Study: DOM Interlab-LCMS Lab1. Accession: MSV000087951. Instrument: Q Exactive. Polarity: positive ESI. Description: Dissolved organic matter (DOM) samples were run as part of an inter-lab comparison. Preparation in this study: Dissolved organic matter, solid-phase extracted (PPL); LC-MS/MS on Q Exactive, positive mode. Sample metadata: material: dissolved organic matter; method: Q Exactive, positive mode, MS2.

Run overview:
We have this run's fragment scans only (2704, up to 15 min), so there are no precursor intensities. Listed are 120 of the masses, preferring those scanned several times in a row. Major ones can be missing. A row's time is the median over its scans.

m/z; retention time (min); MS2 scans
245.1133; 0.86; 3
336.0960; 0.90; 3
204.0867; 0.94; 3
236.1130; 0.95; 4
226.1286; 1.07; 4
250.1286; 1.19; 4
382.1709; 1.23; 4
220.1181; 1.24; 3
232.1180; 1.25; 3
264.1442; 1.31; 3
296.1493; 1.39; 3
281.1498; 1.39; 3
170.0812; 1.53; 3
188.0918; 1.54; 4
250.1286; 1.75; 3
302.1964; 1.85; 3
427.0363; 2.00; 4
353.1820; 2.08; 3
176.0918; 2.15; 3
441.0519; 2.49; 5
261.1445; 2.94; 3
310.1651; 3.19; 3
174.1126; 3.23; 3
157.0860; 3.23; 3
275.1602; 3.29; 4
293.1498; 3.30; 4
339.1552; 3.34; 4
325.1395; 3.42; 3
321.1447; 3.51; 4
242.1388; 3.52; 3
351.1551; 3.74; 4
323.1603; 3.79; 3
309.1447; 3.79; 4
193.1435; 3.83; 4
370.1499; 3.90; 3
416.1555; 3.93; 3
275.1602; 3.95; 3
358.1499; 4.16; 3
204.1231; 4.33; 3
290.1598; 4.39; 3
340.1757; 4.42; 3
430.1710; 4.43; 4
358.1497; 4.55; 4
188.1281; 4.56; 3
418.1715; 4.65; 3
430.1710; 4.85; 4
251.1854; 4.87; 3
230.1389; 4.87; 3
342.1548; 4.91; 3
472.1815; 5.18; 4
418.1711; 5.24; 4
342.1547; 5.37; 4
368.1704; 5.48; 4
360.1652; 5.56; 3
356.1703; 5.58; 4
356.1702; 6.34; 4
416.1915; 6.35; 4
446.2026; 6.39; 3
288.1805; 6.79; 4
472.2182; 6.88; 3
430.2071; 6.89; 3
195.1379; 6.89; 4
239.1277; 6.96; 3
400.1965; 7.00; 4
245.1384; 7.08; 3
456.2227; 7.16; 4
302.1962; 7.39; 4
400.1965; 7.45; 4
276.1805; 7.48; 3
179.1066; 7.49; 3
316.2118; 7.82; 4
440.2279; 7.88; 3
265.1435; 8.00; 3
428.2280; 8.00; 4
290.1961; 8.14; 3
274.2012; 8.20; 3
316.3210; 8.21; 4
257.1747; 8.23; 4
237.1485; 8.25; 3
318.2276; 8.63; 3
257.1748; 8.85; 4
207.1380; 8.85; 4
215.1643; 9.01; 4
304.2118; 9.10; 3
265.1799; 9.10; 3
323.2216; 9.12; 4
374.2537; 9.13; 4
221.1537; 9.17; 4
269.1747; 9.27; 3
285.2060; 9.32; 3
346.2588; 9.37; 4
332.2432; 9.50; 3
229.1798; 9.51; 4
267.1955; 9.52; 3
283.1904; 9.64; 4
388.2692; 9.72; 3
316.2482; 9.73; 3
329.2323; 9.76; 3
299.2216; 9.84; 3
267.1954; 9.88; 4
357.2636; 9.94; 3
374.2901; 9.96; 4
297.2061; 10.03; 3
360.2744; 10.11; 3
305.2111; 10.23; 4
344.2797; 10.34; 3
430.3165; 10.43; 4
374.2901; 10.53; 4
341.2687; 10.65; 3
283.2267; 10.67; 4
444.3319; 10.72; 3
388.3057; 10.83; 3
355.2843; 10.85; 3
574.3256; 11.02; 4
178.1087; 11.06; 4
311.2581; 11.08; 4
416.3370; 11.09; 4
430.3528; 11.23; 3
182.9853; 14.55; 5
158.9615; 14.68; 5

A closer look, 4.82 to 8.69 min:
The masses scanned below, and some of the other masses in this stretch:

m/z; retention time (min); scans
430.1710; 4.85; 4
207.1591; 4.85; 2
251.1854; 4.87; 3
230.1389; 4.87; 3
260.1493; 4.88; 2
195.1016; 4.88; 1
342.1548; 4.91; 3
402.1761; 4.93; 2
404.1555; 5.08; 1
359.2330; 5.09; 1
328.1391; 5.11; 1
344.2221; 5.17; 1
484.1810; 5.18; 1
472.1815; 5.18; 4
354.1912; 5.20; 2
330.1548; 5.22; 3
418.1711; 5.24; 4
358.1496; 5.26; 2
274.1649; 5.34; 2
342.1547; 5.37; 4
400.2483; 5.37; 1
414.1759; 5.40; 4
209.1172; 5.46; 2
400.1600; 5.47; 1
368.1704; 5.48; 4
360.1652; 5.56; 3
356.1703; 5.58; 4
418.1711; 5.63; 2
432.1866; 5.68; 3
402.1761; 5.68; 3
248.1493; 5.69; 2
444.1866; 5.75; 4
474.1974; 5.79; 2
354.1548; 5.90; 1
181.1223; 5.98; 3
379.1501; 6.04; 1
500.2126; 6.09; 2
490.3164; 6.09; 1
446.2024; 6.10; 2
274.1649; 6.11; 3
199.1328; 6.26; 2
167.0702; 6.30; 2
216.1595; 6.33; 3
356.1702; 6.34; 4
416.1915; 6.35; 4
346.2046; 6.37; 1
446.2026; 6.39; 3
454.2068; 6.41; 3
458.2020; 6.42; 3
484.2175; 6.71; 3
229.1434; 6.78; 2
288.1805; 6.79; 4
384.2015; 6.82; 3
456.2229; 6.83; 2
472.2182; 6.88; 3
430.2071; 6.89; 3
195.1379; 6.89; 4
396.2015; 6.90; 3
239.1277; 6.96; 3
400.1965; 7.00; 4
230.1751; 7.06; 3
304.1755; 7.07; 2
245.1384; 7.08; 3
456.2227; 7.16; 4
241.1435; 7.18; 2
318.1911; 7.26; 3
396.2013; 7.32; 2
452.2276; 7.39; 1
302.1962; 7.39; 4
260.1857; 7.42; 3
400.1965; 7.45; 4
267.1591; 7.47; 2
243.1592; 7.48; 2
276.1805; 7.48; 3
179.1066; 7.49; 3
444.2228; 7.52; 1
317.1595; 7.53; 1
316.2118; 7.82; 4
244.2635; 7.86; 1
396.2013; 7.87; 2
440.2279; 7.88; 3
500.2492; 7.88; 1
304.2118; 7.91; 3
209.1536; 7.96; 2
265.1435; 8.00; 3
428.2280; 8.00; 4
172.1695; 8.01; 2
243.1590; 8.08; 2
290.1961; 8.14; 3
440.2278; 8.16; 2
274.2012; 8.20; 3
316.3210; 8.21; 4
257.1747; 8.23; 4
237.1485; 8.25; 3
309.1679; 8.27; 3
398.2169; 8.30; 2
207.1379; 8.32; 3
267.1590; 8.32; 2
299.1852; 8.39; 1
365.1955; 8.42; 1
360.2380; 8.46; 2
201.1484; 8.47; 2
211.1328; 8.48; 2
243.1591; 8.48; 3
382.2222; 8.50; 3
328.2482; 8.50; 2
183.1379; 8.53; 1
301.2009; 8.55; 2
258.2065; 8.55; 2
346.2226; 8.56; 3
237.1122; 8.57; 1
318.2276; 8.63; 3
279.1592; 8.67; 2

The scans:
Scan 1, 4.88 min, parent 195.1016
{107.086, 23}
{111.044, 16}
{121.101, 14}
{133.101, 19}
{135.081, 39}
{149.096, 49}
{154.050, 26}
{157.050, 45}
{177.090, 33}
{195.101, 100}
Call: Likely formula C11H14O3 ([M+H]+, ion C11H15O3+). Estimated probability 0.76.

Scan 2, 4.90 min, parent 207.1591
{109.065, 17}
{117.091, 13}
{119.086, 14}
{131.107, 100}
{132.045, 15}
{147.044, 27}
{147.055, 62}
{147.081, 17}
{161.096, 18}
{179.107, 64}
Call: Likely formula C10H22O4 ([M+H]+, ion C10H23O4+).

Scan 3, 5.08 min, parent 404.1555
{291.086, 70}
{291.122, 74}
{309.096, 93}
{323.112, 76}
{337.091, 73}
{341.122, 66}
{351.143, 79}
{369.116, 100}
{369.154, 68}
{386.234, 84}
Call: Likely formula C17H22O10 ([M+NH4]+, ion C17H26NO10+).

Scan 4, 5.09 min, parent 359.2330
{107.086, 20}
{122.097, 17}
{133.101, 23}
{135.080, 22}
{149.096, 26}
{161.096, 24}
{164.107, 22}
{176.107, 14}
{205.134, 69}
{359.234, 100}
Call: Likely formula C21H30N2O3 ([M+H]+, ion C21H31N2O3+). Estimated probability 0.80.

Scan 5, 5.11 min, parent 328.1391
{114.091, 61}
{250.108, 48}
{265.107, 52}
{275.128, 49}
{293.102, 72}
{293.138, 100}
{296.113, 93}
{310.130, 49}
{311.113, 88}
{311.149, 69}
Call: Composition C15H22NO7+; not identified further. Estimated probability 1.00.

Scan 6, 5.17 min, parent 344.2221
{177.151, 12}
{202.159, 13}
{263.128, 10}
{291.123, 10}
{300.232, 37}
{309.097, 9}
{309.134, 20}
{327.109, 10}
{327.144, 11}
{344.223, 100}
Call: Best ion formula, uncertain: C21H30NO3+. This spectrum alone may not be enough to confirm it.

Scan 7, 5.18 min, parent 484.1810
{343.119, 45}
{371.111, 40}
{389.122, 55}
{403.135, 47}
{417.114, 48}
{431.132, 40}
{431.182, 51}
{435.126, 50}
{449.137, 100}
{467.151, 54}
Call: Best ion formula, uncertain: C22H30NO11+.

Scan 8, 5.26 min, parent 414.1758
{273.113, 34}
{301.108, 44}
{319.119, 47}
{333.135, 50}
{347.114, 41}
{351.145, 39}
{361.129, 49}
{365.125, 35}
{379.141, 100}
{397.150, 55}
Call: Likely formula C19H24O9 ([M+NH4]+, ion C19H28NO9+). Estimated probability 0.98.

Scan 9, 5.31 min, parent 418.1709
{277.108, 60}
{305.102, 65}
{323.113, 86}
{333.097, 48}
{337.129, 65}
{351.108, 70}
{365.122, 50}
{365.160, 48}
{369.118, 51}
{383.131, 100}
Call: Likely formula C18H24O10 ([M+NH4]+, ion C18H28NO10+). Estimated probability 0.94.

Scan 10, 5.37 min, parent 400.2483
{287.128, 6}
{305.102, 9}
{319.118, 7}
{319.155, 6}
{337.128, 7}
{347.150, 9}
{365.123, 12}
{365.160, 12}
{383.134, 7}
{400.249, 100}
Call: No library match. No formula scored well.

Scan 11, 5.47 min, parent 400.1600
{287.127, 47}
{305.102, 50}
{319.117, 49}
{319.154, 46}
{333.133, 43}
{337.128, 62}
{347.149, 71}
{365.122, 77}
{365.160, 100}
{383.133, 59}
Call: Likely formula C18H22O9 ([M+NH4]+, ion C18H26NO9+). Estimated probability 0.98.

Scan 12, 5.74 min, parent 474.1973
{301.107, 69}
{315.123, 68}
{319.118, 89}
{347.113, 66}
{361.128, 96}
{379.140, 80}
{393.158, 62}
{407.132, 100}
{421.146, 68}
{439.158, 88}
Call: Likely formula C21H28O11 ([M+NH4]+, ion C21H32NO11+). Estimated probability 0.91.

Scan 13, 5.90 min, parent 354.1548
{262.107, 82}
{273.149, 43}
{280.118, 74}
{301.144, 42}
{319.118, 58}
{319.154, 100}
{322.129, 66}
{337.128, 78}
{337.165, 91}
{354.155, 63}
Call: Composition C17H24NO7+; not identified further. This scan alone may not settle the call. Estimated probability 0.93.

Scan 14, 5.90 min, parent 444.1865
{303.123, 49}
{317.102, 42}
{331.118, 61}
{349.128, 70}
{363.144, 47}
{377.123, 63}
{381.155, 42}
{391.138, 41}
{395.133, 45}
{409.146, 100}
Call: Likely formula C20H26O10 ([M+NH4]+, ion C20H30NO10+). Estimated probability 0.98.

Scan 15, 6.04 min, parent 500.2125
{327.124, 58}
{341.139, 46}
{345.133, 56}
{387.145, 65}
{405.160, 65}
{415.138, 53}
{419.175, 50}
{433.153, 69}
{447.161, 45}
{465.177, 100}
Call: Best ion formula, uncertain: C23H34NO11+.

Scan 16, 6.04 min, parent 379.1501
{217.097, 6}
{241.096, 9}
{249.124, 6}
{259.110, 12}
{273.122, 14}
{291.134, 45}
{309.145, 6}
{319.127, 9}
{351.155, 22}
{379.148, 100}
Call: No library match. No formula scored well. Precursor loses CO to 351.155, C6H10O5 to 217.097.

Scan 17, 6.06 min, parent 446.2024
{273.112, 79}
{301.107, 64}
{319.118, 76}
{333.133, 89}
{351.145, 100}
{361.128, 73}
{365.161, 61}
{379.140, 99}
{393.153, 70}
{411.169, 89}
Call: Likely formula C20H28O10 ([M+NH4]+, ion C20H32NO10+). Estimated probability 0.89.

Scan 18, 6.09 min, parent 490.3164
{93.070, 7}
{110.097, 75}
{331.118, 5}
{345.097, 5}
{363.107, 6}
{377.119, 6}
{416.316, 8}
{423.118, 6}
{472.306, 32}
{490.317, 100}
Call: Best ion formula, uncertain: C28H44NO6+. Estimated probability 0.62.

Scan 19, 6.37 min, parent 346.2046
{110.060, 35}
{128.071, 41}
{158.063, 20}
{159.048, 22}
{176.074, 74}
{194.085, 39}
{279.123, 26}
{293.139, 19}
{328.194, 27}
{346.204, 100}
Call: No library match. Candidate ion formulas, none certain: C17H32NO4S+, score 0.74. If right, neutral C17H31NO4S, [M+H]+. Precursor loses H2O to 328.194. Fragments with one fitting formula: 128.071 C6H10NO2+, 110.060 C6H8NO+.

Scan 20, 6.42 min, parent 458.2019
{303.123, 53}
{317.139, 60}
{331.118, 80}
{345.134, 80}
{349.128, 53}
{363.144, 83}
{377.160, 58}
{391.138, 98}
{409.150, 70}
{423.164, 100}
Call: Likely formula C21H28O10 ([M+NH4]+, ion C21H32NO10+). Estimated probability 0.96.

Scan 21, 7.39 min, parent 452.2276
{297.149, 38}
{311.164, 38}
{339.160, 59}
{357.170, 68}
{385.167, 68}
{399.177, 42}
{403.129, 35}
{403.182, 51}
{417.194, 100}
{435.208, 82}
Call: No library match. No formula scored well.

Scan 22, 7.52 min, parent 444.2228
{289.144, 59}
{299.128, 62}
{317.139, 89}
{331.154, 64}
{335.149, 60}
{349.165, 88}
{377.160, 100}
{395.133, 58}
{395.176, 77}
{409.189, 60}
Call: Likely formula C21H30O9 ([M+NH4]+, ion C21H34NO9+).

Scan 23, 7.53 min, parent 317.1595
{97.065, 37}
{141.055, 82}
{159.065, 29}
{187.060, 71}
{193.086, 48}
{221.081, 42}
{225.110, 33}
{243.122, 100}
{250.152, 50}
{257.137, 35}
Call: Best ion formula, uncertain: C15H25O7+. Estimated probability 0.79.

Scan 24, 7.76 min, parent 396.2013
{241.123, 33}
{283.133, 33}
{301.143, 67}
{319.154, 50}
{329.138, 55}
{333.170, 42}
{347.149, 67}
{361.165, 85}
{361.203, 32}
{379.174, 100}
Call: Composition C20H30NO7+; not identified further. Estimated probability 1.00.

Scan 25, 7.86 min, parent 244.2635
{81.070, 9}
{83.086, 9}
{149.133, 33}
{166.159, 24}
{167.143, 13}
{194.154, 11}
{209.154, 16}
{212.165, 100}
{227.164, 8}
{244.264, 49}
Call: Best ion formula, uncertain: C15H34NO+. This spectrum alone may not be enough to confirm it. Much of the strong signal is not assigned to this ion.

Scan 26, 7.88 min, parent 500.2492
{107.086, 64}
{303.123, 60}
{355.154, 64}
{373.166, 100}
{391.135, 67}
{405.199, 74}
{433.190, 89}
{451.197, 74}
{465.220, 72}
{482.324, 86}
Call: Best ion formula, uncertain: C24H38NO10+. Estimated probability 0.59.

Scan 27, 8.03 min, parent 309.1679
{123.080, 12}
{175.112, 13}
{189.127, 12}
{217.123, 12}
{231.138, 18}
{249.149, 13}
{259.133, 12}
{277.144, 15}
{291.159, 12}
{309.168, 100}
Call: Best ion formula, uncertain: C15H26NaO5+. This ion alone may not settle the call. Estimated probability 0.73.

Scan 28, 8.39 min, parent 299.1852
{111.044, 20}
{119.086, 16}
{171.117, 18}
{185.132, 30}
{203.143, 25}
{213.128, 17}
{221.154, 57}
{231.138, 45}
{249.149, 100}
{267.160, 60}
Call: Likely formula C16H26O5 ([M+H]+, ion C16H27O5+). Estimated probability 0.86.

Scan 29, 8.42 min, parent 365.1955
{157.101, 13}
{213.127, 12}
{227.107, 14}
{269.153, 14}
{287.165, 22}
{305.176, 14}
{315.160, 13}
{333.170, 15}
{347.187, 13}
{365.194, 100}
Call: Likely formula C20H28O6 ([M+H]+, ion C20H29O6+). Estimated probability 0.83.

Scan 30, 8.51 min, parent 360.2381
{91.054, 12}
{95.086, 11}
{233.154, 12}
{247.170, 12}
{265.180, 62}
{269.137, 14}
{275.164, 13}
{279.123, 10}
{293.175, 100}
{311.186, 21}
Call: Likely formula C18H30O6 ([M+NH4]+, ion C18H34NO6+). Estimated probability 0.99.

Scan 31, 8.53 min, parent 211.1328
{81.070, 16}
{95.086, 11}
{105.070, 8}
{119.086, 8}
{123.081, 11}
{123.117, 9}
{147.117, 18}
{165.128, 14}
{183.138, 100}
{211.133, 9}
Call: Composition C12H19O3+; not identified further. Estimated probability 1.00.

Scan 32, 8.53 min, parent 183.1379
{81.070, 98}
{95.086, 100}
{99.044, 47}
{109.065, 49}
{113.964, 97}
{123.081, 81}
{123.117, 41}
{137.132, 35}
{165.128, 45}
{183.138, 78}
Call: Composition C11H19O2+; not identified further. Estimated probability 1.00.

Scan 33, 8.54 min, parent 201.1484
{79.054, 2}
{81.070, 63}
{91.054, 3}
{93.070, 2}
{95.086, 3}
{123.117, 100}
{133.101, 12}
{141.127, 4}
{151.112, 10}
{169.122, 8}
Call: Likely formula C11H20O3 ([M+H]+, ion C11H21O3+). Estimated probability 0.96.

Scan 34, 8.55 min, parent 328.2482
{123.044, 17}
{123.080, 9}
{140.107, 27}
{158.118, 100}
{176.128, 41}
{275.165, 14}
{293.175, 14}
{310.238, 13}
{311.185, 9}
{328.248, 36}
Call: Likely CC(C)CC1NC(=O)CCCCCCCC(C)OC(=O)CC1O or a close isomer (C18H33NO4, [M+H]+). Estimated probability 0.76.

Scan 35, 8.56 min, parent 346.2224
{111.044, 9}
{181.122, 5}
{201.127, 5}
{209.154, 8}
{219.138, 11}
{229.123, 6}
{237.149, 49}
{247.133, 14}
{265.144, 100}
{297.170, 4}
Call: Composition C17H32NO6+; not identified further. Estimated probability 1.00.

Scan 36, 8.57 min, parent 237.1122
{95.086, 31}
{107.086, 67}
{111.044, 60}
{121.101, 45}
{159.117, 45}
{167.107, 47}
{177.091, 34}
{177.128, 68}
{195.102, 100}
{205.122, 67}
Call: Composition C13H17O4+; not identified further. Estimated probability 0.99.

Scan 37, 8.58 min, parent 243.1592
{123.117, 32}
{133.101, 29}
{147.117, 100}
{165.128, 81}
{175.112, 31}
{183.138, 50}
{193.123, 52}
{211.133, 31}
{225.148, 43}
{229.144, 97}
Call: Composition C13H23O4+; not identified further. Estimated probability 1.00.

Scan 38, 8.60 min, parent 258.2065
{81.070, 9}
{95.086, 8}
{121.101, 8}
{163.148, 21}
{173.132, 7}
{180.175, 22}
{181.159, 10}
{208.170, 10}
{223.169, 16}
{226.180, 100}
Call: Composition C14H28NO3+; not identified further. Estimated probability 1.00.

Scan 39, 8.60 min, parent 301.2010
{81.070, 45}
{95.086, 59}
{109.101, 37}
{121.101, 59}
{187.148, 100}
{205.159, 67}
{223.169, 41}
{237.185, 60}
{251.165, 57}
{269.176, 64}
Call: Likely formula C16H28O5 ([M+H]+, ion C16H29O5+). Estimated probability 0.96.

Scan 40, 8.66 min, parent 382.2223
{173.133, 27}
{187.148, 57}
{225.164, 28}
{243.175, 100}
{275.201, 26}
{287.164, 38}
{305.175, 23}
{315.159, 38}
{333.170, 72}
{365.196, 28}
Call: This mass peaks at the same time as that of scan 29, and the two masses fit one molecule, C20H28O6, as [M+H]+ there and [M+NH4]+ here. The ion is then C20H32NO6+.

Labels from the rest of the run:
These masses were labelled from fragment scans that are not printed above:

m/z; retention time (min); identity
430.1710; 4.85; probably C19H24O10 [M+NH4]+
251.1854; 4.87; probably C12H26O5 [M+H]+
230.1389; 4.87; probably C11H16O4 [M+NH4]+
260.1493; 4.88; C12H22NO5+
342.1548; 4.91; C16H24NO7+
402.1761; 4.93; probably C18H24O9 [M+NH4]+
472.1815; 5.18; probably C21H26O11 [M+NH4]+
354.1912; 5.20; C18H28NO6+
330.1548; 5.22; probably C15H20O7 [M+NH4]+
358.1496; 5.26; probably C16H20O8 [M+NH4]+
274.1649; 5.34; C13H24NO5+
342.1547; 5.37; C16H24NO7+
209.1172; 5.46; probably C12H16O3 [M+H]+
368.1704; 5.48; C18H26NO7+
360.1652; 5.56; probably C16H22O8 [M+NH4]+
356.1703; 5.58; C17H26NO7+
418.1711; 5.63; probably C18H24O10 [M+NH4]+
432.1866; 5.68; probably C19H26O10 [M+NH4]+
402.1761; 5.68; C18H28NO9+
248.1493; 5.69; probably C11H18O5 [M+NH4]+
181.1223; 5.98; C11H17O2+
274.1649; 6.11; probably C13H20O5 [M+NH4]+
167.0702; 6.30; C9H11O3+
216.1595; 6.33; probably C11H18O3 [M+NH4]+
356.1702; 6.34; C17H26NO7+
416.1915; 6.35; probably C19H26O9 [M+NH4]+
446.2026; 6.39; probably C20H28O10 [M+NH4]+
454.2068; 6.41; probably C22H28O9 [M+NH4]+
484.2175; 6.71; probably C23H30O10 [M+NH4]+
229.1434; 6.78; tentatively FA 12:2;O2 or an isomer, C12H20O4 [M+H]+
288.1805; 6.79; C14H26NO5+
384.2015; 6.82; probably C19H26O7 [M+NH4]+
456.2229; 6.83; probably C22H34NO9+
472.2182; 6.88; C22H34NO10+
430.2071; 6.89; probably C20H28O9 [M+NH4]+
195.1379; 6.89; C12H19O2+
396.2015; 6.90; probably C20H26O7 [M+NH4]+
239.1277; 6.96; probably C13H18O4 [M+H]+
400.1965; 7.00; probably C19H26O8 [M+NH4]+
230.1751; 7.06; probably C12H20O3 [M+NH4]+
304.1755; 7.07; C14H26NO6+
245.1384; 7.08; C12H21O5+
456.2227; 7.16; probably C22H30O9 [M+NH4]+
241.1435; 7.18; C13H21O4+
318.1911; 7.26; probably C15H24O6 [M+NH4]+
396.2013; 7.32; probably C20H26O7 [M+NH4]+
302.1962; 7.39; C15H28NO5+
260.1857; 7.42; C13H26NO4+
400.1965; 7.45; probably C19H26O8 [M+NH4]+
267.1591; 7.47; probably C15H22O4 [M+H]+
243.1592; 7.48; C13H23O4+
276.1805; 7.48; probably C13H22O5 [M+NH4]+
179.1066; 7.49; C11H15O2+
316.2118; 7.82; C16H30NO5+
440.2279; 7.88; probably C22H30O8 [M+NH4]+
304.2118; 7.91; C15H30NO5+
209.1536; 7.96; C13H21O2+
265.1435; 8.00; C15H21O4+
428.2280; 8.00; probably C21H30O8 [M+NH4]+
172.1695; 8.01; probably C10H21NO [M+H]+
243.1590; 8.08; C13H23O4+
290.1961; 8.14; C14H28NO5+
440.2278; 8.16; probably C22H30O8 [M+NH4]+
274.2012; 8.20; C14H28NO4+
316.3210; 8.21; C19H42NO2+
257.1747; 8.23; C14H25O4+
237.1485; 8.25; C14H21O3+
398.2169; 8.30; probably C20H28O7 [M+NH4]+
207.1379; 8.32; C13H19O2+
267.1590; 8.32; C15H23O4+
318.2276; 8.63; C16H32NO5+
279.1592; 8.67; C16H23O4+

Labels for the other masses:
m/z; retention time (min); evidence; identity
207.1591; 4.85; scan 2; probably C10H22O4 [M+H]+
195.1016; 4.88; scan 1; probably C11H14O3 [M+H]+
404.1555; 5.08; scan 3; probably C17H22O10 [M+NH4]+
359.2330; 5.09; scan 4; probably C21H30N2O3 [M+H]+
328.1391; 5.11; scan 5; C15H22NO7+
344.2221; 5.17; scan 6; tentatively C21H30NO3+
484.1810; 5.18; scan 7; tentatively C22H30NO11+
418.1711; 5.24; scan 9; probably C18H24O10 [M+NH4]+
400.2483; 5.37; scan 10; not assigned
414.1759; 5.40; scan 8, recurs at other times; probably C19H24O9 [M+NH4]+ (perhaps background, or a peak's tail)
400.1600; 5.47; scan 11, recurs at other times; probably C18H22O9 [M+NH4]+ (perhaps background, or a peak's tail)
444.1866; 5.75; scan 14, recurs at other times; probably C20H26O10 [M+NH4]+ (perhaps background, or a peak's tail)
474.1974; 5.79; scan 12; probably C21H28O11 [M+NH4]+
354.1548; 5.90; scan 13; probably C17H24NO7+
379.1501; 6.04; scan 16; not assigned
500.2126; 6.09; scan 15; tentatively C23H34NO11+
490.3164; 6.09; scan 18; tentatively C28H44NO6+
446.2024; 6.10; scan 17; probably C20H28O10 [M+NH4]+
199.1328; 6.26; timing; probably [M+H]+ of the molecule that gives 216.1595 (C11H18O3)
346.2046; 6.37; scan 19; not assigned
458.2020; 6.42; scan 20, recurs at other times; probably C21H28O10 [M+NH4]+ (perhaps background, or a peak's tail)
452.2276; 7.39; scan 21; not assigned
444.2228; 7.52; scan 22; probably C21H30O9 [M+NH4]+
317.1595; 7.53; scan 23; tentatively C15H25O7+
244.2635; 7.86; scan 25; tentatively C15H34NO+ (the spectrum may be mixed)
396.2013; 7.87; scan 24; C20H30NO7+
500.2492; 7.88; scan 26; tentatively C24H38NO10+
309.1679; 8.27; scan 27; tentatively C15H26NaO5+
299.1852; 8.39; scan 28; probably C16H26O5 [M+H]+
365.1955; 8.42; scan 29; probably C20H28O6 [M+H]+
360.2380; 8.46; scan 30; probably C18H30O6 [M+NH4]+
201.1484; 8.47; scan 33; probably C11H20O3 [M+H]+
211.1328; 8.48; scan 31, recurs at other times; C12H19O3+ (perhaps background, or a peak's tail)
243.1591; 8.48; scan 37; C13H23O4+
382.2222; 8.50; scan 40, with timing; probably [M+NH4]+ of the molecule that gives 365.1955 (C20H28O6)
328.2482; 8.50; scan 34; likely CC(C)CC1NC(=O)CCCCCCCC(C)OC(=O)CC1O or an isomer, C18H33NO4 [M+H]+
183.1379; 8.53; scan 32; C11H19O2+
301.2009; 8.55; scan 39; probably C16H28O5 [M+H]+
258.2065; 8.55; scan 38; C14H28NO3+
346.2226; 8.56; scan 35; C17H32NO6+
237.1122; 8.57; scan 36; C13H17O4+

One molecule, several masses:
- At 6.33 min, 2 masses probably come from one molecule, C11H18O3: 216.1595 [M+NH4]+ and 199.1328 [M+H]+.
- At 8.42 min, 2 masses probably come from one molecule, C20H28O6: 365.1955 [M+H]+ and 382.2222 [M+NH4]+.